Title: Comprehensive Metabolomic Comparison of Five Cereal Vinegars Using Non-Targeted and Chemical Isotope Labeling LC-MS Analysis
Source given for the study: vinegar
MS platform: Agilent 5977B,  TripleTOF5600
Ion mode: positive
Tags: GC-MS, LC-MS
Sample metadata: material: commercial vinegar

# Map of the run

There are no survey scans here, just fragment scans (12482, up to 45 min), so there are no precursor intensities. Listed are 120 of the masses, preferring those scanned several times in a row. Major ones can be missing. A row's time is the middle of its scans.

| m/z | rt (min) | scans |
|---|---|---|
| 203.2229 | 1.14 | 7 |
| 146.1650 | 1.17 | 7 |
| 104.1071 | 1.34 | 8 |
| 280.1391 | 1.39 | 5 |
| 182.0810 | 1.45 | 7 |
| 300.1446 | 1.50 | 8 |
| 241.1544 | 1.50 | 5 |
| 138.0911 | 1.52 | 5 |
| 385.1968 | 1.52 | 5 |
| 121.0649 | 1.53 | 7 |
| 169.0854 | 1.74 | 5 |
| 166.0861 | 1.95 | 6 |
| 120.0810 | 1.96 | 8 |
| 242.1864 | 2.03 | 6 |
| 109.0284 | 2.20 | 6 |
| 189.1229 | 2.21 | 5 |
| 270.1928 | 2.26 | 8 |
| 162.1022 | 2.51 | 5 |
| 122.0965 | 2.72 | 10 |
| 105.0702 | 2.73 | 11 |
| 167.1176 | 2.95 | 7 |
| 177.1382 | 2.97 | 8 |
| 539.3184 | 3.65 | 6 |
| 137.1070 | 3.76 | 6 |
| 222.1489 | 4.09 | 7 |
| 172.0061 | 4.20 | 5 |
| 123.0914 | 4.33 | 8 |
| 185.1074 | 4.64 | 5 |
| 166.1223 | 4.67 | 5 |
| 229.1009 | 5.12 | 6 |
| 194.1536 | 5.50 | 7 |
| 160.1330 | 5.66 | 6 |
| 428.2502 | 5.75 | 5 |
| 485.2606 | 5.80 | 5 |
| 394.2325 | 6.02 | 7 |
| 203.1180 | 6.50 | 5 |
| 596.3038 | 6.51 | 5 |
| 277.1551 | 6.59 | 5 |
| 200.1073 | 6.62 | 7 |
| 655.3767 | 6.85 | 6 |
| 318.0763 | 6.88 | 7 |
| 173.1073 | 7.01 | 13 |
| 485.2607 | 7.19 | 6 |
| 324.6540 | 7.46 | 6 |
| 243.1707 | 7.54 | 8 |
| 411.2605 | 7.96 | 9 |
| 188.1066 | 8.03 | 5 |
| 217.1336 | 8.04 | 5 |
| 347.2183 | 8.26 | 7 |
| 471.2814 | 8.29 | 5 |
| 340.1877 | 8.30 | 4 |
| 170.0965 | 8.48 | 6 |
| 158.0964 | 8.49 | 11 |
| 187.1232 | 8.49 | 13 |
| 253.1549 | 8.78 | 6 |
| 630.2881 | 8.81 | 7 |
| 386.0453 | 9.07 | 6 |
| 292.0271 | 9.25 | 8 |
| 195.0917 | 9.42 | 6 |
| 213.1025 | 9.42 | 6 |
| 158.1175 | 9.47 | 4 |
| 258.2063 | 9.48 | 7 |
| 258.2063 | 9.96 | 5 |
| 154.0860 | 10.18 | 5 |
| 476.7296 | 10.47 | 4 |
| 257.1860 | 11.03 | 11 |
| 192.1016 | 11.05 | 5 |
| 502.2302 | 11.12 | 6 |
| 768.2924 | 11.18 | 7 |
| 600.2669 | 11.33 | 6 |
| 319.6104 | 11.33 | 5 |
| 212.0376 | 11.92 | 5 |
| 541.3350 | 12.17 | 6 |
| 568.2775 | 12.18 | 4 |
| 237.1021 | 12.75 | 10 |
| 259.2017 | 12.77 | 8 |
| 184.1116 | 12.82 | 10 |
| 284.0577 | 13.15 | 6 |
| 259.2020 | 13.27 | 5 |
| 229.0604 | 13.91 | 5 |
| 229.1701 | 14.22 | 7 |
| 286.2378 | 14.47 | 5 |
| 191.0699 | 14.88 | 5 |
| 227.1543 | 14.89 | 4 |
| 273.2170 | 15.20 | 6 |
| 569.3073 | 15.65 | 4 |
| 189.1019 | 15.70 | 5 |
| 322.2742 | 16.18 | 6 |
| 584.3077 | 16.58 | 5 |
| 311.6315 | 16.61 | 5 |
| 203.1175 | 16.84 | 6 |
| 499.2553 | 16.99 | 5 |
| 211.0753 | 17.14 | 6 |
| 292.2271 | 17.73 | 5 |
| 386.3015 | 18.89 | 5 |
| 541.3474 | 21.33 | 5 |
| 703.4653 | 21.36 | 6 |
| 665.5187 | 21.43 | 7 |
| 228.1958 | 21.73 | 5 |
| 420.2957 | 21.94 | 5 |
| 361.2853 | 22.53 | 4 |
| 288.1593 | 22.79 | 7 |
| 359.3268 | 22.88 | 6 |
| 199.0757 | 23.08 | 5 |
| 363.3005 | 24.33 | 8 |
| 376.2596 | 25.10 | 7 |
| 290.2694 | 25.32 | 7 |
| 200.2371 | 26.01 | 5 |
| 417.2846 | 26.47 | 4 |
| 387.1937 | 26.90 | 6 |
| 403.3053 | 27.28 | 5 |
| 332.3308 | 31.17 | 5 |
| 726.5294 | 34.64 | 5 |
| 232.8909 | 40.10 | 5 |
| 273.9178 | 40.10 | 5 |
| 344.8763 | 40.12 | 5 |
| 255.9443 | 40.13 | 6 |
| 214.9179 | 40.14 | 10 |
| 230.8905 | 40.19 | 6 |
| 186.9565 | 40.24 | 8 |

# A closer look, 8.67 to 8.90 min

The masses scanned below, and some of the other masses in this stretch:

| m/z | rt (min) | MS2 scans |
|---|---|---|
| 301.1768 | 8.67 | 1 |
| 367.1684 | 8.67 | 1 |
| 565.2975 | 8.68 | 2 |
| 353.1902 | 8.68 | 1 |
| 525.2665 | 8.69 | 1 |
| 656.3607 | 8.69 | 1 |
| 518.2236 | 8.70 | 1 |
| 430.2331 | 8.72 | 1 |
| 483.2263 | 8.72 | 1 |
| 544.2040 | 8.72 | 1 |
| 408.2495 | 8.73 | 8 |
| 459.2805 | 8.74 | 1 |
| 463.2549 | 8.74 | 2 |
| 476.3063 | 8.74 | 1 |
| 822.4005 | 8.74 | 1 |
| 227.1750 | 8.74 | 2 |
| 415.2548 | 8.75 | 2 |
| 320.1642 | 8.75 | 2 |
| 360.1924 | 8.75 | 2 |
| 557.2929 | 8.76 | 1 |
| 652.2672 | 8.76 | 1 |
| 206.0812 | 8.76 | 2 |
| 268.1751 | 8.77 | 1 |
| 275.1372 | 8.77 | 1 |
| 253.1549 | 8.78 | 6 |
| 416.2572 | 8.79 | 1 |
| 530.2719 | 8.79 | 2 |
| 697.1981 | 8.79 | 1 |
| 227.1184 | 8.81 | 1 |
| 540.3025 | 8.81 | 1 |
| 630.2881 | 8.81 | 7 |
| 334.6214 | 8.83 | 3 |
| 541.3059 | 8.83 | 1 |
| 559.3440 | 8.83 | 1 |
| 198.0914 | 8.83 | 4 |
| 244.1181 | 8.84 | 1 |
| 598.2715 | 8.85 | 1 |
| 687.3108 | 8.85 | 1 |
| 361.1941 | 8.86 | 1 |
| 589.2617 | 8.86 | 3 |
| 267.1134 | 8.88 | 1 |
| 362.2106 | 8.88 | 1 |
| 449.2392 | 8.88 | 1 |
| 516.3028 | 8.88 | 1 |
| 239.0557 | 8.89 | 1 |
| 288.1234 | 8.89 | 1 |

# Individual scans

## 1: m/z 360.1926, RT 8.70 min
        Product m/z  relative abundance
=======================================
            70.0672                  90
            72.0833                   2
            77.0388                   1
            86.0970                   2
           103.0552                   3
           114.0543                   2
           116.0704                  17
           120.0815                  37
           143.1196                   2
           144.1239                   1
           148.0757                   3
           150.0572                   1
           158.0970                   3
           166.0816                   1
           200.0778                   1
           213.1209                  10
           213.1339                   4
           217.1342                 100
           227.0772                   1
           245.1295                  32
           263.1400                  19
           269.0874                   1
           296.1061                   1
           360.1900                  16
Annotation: Likely Phe-Pro-Pro, NC(Cc1ccccc1)C(=O)N1CCCC1C(=O)N1CCCC1C(=O)O or a close isomer (C19H25N3O4, [M+H]+). (p = 0.73).
Peaks:
- 360.1900: C19H26N3O4+ (precursor)
- 263.1400: C14H19N2O3+ loss of C5H7NO
- 245.1295: C14H17N2O2+
- 217.1342: C13H17N2O+
- 120.0815: C8H10N+
- 116.0704: C5H10NO2+

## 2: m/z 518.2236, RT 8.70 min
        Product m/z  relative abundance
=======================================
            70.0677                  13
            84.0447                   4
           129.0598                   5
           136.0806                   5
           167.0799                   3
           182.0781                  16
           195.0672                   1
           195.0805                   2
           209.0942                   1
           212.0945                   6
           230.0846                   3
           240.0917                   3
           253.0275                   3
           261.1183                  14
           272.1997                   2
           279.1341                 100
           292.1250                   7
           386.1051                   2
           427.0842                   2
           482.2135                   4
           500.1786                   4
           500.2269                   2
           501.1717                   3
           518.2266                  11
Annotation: Ion C24H32N5O8+, likely [M+H]+ of C24H31N5O8; structure open. (p = 0.87).
Peaks:
- 518.2266: C24H32N5O8+ (precursor)
- 292.1250: C9H18N5O6+
- 279.1341: C14H19N2O4+
- 261.1183: C9H17N4O5+
- 212.0945: C11H10N5+
- 182.0781: C4H12N3O5+
- 84.0447: C4H6NO+
Ranked candidates for C24H31N5O8 [M+H]+:
- NC(=O)CCC(NC(=O)C1CCC(=O)N1)C(=O)N1CCCC1C(=O)NC(Cc1ccc(O)cc1)C(=O)O (in silico) 17%
- not listed 83%

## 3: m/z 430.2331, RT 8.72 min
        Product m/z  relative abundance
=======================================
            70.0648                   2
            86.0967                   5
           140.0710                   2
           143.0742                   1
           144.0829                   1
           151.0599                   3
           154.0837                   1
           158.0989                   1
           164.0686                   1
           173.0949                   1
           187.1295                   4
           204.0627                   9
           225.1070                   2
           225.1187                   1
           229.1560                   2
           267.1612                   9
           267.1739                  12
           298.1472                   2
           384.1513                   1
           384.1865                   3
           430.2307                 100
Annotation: Tentatively Ile-Ile-Tyr, CCC(C)C(N)C(=O)NC(C(=O)NC(Cc1ccc(O)cc1)C(=O)O)C(C)CC or a related isomer (C21H33N3O5, [M+Na]+). (p = 0.52). Likely class: Polypeptides. This ion alone may not settle the call.
Peaks:
- 430.2307: C21H33N3NaO5+ (precursor)
- 267.1612: C15H23O4+
- 173.0949: C10H14NaO+
- 164.0686: C7H11NNaO2+
- 151.0599: C5H11O5+
- 140.0710: C7H10NO2+
- 86.0967: C5H12N+
- 70.0648: C4H8N+

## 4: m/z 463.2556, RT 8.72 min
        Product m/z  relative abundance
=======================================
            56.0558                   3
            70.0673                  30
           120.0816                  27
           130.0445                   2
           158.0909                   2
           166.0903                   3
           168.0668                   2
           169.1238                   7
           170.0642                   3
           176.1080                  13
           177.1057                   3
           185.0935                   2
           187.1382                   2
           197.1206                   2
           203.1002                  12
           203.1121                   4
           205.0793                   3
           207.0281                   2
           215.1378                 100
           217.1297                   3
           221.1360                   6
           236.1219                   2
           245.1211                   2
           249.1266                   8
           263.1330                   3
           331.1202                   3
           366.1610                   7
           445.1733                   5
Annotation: Tentative composition C23H35N4O6+.

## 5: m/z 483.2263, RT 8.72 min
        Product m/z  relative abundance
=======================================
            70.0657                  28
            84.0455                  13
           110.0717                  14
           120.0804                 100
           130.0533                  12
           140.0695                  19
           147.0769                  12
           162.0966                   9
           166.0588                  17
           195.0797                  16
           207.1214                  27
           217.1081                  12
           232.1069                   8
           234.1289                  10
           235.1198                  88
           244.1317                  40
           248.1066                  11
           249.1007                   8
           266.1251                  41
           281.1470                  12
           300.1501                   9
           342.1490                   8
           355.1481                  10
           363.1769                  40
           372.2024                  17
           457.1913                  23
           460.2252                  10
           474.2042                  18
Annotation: By mass alone: 84.0455 C4H6NO+, 70.0657 C4H8N+. Commonly read as 70.0657 (proline immonium), though other structures fit.

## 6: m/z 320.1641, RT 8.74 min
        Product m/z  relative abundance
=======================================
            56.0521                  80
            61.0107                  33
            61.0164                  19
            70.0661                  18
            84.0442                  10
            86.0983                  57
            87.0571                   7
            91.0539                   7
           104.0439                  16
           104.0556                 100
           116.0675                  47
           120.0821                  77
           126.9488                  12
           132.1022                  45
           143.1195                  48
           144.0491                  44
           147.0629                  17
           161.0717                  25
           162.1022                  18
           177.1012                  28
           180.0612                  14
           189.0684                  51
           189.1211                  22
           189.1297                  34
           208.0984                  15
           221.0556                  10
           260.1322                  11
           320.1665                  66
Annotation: Ion C13H26N3O4S+, likely [M+H]+ of C13H25N3O4S; structure open. (p = 0.95).
Peaks:
- 320.1665: C13H26N3O4S+ (precursor)
- 260.1322: C12H22NO3S+ loss of CH4N2O
- 208.0984: C11H14NO3+
- 189.0684: C7H13N2O2S+
- 180.0612: C10H12OS+•
- 162.1022: C9H12N3+
- 161.0717: C9H9N2O+
- 144.0491: C6H10NOS+
- 143.1195: C7H15N2O+
- 132.1022: C6H14NO2+
- 120.0821: C8H10N+
- 91.0539: C7H7+
- 84.0442: C4H6NO+
- 70.0661: C4H8N+
- 61.0107: C2H5S+

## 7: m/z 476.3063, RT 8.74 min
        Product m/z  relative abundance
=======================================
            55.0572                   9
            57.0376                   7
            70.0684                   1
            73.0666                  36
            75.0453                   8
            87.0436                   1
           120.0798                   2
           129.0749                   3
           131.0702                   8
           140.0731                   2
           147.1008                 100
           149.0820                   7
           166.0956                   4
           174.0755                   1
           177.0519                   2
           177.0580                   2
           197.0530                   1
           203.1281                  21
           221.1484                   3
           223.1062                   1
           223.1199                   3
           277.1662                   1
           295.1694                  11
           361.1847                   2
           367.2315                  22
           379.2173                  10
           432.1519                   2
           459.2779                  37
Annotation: Tentative composition C20H46NO11+. This ion alone may not settle the call. (p = 0.75).
Peaks:
- 367.2315: C17H35O8+
- 203.1281: C10H19O4+
- 149.0820: C6H13O4+
- 147.1008: C7H15O3+
- 131.0702: C6H11O3+
- 75.0453: C3H7O2+

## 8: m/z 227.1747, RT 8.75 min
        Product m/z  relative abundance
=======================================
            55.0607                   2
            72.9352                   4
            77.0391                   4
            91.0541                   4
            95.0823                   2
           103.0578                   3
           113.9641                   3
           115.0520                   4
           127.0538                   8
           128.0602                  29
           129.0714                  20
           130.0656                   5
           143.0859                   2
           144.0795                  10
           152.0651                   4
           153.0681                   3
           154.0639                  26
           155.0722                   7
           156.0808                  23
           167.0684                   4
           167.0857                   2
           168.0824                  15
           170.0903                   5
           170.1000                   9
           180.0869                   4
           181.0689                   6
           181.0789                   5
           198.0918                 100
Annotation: Tentative composition C12H23N2O2+. The call may need more than this one scan. Some main peaks are unassigned, so the spectrum may be mixed.

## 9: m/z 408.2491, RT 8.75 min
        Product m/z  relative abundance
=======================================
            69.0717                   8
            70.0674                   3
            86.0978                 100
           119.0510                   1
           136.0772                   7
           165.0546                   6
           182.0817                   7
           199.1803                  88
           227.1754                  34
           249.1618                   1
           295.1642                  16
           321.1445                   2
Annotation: Ion formula C21H34N3O5+; adduct and structure open. (p = 1.00).
Peaks:
- 295.1642: C15H23N2O4+
- 227.1754: C12H23N2O2+
- 199.1803: C11H23N2O+
- 182.0817: C9H12NO3+
- 165.0546: C9H9O3+
- 136.0772: C8H10NO+

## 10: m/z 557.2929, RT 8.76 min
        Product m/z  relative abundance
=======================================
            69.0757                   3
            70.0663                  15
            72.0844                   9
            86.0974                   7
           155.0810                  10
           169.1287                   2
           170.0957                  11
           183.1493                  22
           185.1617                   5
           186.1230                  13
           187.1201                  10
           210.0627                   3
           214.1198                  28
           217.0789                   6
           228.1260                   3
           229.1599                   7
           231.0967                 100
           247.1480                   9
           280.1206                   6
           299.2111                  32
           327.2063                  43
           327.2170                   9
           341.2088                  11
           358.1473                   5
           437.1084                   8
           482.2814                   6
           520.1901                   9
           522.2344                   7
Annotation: By mass alone: 86.0974 C5H12N+, 70.0663 C4H8N+. Commonly read as 70.0663 (proline immonium), though other structures fit.

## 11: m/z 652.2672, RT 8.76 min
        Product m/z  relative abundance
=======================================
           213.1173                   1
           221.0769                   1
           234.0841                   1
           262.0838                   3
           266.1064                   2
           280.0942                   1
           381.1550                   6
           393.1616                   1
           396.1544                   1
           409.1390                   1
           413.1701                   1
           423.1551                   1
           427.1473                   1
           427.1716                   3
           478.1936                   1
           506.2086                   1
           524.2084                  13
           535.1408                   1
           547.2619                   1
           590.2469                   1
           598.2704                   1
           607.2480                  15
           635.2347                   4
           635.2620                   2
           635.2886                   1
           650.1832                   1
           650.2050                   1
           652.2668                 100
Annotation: Tentatively NC(=O)CCC(NC(=O)C1CCCN1C(=O)C(Cc1ccccc1)NC(=O)C(CCC(N)=O)NC(=O)C1CCC(=O)N1)C(=O)O or a related isomer (C29H39N7O9, [M+Na]+). (p = 0.66). Likely class: Polypeptides. This ion alone may not settle the call.
Peaks:
- 652.2668: C29H39N7NaO9+ (precursor)
- 607.2480: C28H36N6NaO8+ loss of CH3NO
- 266.1064: C5H17N5NaO6+

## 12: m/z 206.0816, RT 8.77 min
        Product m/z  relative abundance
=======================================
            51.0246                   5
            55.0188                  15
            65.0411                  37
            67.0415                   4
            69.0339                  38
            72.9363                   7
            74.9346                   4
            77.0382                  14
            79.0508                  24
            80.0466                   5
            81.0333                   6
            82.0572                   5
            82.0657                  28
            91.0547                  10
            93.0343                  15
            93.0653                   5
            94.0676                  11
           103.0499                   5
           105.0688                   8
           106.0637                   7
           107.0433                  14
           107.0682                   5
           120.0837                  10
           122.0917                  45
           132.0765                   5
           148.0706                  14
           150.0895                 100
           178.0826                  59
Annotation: Tentative composition C11H12NO3+. A better scan would help confirm this. Some main peaks are unassigned, so the spectrum may be mixed.

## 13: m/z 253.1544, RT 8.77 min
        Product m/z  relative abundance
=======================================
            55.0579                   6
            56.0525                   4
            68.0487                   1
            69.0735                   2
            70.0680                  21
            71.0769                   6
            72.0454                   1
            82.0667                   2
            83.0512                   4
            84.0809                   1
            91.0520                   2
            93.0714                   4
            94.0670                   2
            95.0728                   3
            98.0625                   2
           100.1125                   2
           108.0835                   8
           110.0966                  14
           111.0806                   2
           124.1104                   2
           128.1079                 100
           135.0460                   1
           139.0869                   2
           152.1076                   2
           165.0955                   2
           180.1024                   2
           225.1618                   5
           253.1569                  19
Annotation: Ion C13H21N2O3+, likely [M+H]+ of C13H20N2O3; structure open. (p = 0.85).
Peaks:
- 253.1569: C13H21N2O3+ (precursor)
- 225.1618: C12H21N2O2+ loss of CO
- 128.1079: C7H14NO+
- 110.0966: C7H12N+

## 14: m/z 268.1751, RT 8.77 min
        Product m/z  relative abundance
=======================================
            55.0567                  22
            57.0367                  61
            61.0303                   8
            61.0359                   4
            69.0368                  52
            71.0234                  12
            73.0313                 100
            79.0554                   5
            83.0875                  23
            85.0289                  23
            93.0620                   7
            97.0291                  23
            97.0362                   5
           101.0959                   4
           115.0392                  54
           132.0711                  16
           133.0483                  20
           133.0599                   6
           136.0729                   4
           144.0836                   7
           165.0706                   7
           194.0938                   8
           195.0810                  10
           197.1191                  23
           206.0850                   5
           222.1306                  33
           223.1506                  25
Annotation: Ion C11H26NO6+, likely [M+NH4]+ of C11H22O6; structure open. Some main peaks are unassigned, so the spectrum may be mixed.

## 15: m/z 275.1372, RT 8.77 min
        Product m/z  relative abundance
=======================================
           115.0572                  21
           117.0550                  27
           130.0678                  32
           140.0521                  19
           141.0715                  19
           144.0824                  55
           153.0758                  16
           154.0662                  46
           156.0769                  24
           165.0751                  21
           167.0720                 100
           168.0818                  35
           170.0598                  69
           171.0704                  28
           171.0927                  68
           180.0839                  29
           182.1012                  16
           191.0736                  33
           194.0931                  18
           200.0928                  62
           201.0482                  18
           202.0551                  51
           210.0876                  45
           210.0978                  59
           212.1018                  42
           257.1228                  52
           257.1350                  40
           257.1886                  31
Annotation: By mass alone: 117.0550 C5H9O3+.

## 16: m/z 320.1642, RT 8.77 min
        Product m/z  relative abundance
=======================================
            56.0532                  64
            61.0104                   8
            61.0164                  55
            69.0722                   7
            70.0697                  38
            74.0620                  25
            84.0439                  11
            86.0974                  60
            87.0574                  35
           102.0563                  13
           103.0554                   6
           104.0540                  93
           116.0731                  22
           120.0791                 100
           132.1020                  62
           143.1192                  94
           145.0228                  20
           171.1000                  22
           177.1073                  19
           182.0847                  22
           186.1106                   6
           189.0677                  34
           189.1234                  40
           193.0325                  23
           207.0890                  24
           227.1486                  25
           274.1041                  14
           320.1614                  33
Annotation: Ion C13H26N3O4S+, likely [M+H]+ of C13H25N3O4S; structure open. (p = 0.94).
Peaks:
- 320.1614: C13H26N3O4S+ (precursor)
- 189.1234: C8H17N2O3+
- 182.0847: C6H16NO3S+
- 177.1073: C7H17N2OS+
- 143.1192: C7H15N2O+
- 132.1020: C6H14NO2+
- 104.0540: C4H10NS+
- 103.0554: C8H7+
- 102.0563: C4H8NO2+
- 86.0974: C5H12N+
- 84.0439: C4H6NO+
- 61.0104: C2H5S+

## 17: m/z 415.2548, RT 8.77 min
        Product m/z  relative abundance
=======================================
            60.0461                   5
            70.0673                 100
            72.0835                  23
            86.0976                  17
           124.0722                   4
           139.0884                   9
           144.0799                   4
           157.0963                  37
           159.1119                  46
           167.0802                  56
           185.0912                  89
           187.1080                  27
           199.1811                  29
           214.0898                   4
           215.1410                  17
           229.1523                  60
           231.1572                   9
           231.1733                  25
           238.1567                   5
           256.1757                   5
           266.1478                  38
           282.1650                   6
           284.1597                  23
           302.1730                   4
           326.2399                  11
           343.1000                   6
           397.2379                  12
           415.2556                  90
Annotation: Ion formula C19H35N4O6+; adduct and structure open. A better scan would help confirm this.

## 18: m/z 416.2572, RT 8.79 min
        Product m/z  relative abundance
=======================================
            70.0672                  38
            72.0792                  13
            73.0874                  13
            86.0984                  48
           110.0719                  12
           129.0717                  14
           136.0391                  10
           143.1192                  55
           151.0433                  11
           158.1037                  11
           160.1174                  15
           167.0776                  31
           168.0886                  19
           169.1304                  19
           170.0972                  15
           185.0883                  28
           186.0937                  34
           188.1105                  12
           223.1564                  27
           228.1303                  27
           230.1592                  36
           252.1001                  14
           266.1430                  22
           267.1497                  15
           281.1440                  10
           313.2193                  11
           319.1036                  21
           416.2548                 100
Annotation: By mass alone: 170.0972 C12H12N+, 143.1192 C7H15N2O+.

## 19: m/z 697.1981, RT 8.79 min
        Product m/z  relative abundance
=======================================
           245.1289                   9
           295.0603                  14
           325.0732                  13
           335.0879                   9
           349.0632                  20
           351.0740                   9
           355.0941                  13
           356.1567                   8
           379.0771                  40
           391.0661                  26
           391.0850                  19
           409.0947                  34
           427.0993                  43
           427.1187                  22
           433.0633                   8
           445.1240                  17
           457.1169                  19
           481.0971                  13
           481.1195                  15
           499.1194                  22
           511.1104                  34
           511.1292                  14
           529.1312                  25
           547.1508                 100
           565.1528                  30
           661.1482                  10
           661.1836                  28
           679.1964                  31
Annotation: Ion C31H37O18+, likely [M+H]+ of C31H36O18; structure open. (p = 0.99).
Peaks:
- 565.1528: C26H29O14+
- 547.1508: C19H31O18+
- 511.1292: C19H27O16+
- 511.1104: C22H23O14+
- 481.1195: C18H25O15+
- 481.0971: C21H21O13+
- 433.0633: C16H17O14+
- 409.0947: C22H17O8+
- 391.0661: C18H15O10+
- 351.0740: C16H15O9+
- 349.0632: C9H17O14+
- 325.0732: C18H13O6+
- 295.0603: C17H11O5+

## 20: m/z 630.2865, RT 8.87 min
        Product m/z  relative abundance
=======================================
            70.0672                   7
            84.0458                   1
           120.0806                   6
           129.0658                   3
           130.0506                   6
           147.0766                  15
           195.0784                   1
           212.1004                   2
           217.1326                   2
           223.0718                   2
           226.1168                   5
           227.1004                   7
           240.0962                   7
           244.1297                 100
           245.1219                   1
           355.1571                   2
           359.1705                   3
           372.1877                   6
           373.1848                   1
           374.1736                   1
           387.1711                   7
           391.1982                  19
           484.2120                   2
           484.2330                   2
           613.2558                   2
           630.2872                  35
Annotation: Appears at about the same time as scan 11, and the two masses fit one molecule, C29H39N7O9, as [M+Na]+ there and [M+H]+ here. Likely NC(=O)CCC(NC(=O)C1CCCN1C(=O)C(Cc1ccccc1)NC(=O)C(CCC(N)=O)NC(=O)C1CCC(=O)N1)C(=O)O or a close isomer (C29H39N7O9, [M+H]+). (p = 0.72).
Peaks:
- 630.2872: C29H40N7O9+ (precursor)
- 387.1711: C24H23N2O3+
- 372.1877: C15H26N5O6+
- 147.0766: C5H11N2O3+
- 130.0506: C5H8NO3+
- 120.0806: C8H10N+

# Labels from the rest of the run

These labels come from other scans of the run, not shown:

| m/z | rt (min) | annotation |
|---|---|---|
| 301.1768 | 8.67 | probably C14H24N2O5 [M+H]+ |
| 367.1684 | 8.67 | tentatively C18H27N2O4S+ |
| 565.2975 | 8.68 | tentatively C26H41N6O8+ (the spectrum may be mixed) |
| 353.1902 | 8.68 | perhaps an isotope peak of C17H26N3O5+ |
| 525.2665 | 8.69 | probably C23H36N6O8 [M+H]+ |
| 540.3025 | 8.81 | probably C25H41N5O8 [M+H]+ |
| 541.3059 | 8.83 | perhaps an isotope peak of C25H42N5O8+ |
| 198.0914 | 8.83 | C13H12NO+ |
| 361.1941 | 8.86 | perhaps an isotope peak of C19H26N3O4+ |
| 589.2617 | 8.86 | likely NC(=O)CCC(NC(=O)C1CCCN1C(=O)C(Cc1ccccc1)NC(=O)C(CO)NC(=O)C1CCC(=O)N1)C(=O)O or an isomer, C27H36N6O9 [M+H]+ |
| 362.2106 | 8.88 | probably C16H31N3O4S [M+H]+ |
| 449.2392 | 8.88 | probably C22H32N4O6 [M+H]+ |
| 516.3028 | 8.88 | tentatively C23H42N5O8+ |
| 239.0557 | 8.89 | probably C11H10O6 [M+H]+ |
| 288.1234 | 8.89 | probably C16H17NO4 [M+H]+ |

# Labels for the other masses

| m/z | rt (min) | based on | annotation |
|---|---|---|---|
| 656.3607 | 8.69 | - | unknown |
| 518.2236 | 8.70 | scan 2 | probably C24H31N5O8 [M+H]+ |
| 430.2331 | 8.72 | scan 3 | tentatively Ile-Ile-Tyr or an isomer, C21H33N3O5 [M+Na]+ |
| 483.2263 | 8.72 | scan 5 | unknown |
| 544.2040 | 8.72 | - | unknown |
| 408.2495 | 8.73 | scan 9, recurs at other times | C21H34N3O5+ (perhaps background, or a peak's tail) |
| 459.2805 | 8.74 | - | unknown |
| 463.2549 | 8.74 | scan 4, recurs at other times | tentatively C23H35N4O6+ (perhaps background, or a peak's tail) |
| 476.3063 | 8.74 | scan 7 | tentatively C20H46NO11+ |
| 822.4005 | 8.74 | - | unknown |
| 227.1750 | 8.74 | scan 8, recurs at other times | tentatively C12H23N2O2+ (the spectrum may be mixed) (perhaps background, or a peak's tail) |
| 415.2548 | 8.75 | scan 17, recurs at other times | probably C19H35N4O6+ (perhaps background, or a peak's tail) |
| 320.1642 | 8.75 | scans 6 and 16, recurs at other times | probably C13H25N3O4S [M+H]+ (perhaps background, or a peak's tail) |
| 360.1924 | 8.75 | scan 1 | likely Phe-Pro-Pro or an isomer, C19H25N3O4 [M+H]+ |
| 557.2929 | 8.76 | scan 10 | unknown |
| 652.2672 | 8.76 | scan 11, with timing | probably [M+Na]+ of the molecule that gives 630.2881 (C29H39N7O9) |
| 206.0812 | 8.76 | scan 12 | tentatively C11H12NO3+ (the spectrum may be mixed) |
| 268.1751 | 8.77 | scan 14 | probably C11H22O6 [M+NH4]+ (the spectrum may be mixed) |
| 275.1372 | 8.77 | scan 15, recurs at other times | unknown (perhaps background, or a peak's tail) |
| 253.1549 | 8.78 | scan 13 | probably C13H20N2O3 [M+H]+ |
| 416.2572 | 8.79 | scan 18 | unknown |
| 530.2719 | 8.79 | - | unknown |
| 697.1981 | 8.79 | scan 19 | probably C31H36O18 [M+H]+ |
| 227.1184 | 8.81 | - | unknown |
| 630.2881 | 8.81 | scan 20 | likely NC(=O)CCC(NC(=O)C1CCCN1C(=O)C(Cc1ccccc1)NC(=O)C(CCC(N)=O)NC(=O)C1CCC(=O)N1)C(=O)O or an isomer, C29H39N7O9 [M+H]+ |
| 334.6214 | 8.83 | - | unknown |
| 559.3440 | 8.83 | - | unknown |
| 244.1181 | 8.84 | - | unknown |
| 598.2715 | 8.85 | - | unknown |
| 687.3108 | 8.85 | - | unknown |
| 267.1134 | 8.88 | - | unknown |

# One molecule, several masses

- At 8.81 min, 2 masses probably come from one molecule, likely NC(=O)CCC(NC(=O)C1CCCN1C(=O)C(Cc1ccccc1)NC(=O)C(CCC(N)=O)NC(=O)C1CCC(=O)N1)C(=O)O or an isomer (C29H39N7O9): 630.2881 [M+H]+ and 652.2672 [M+Na]+.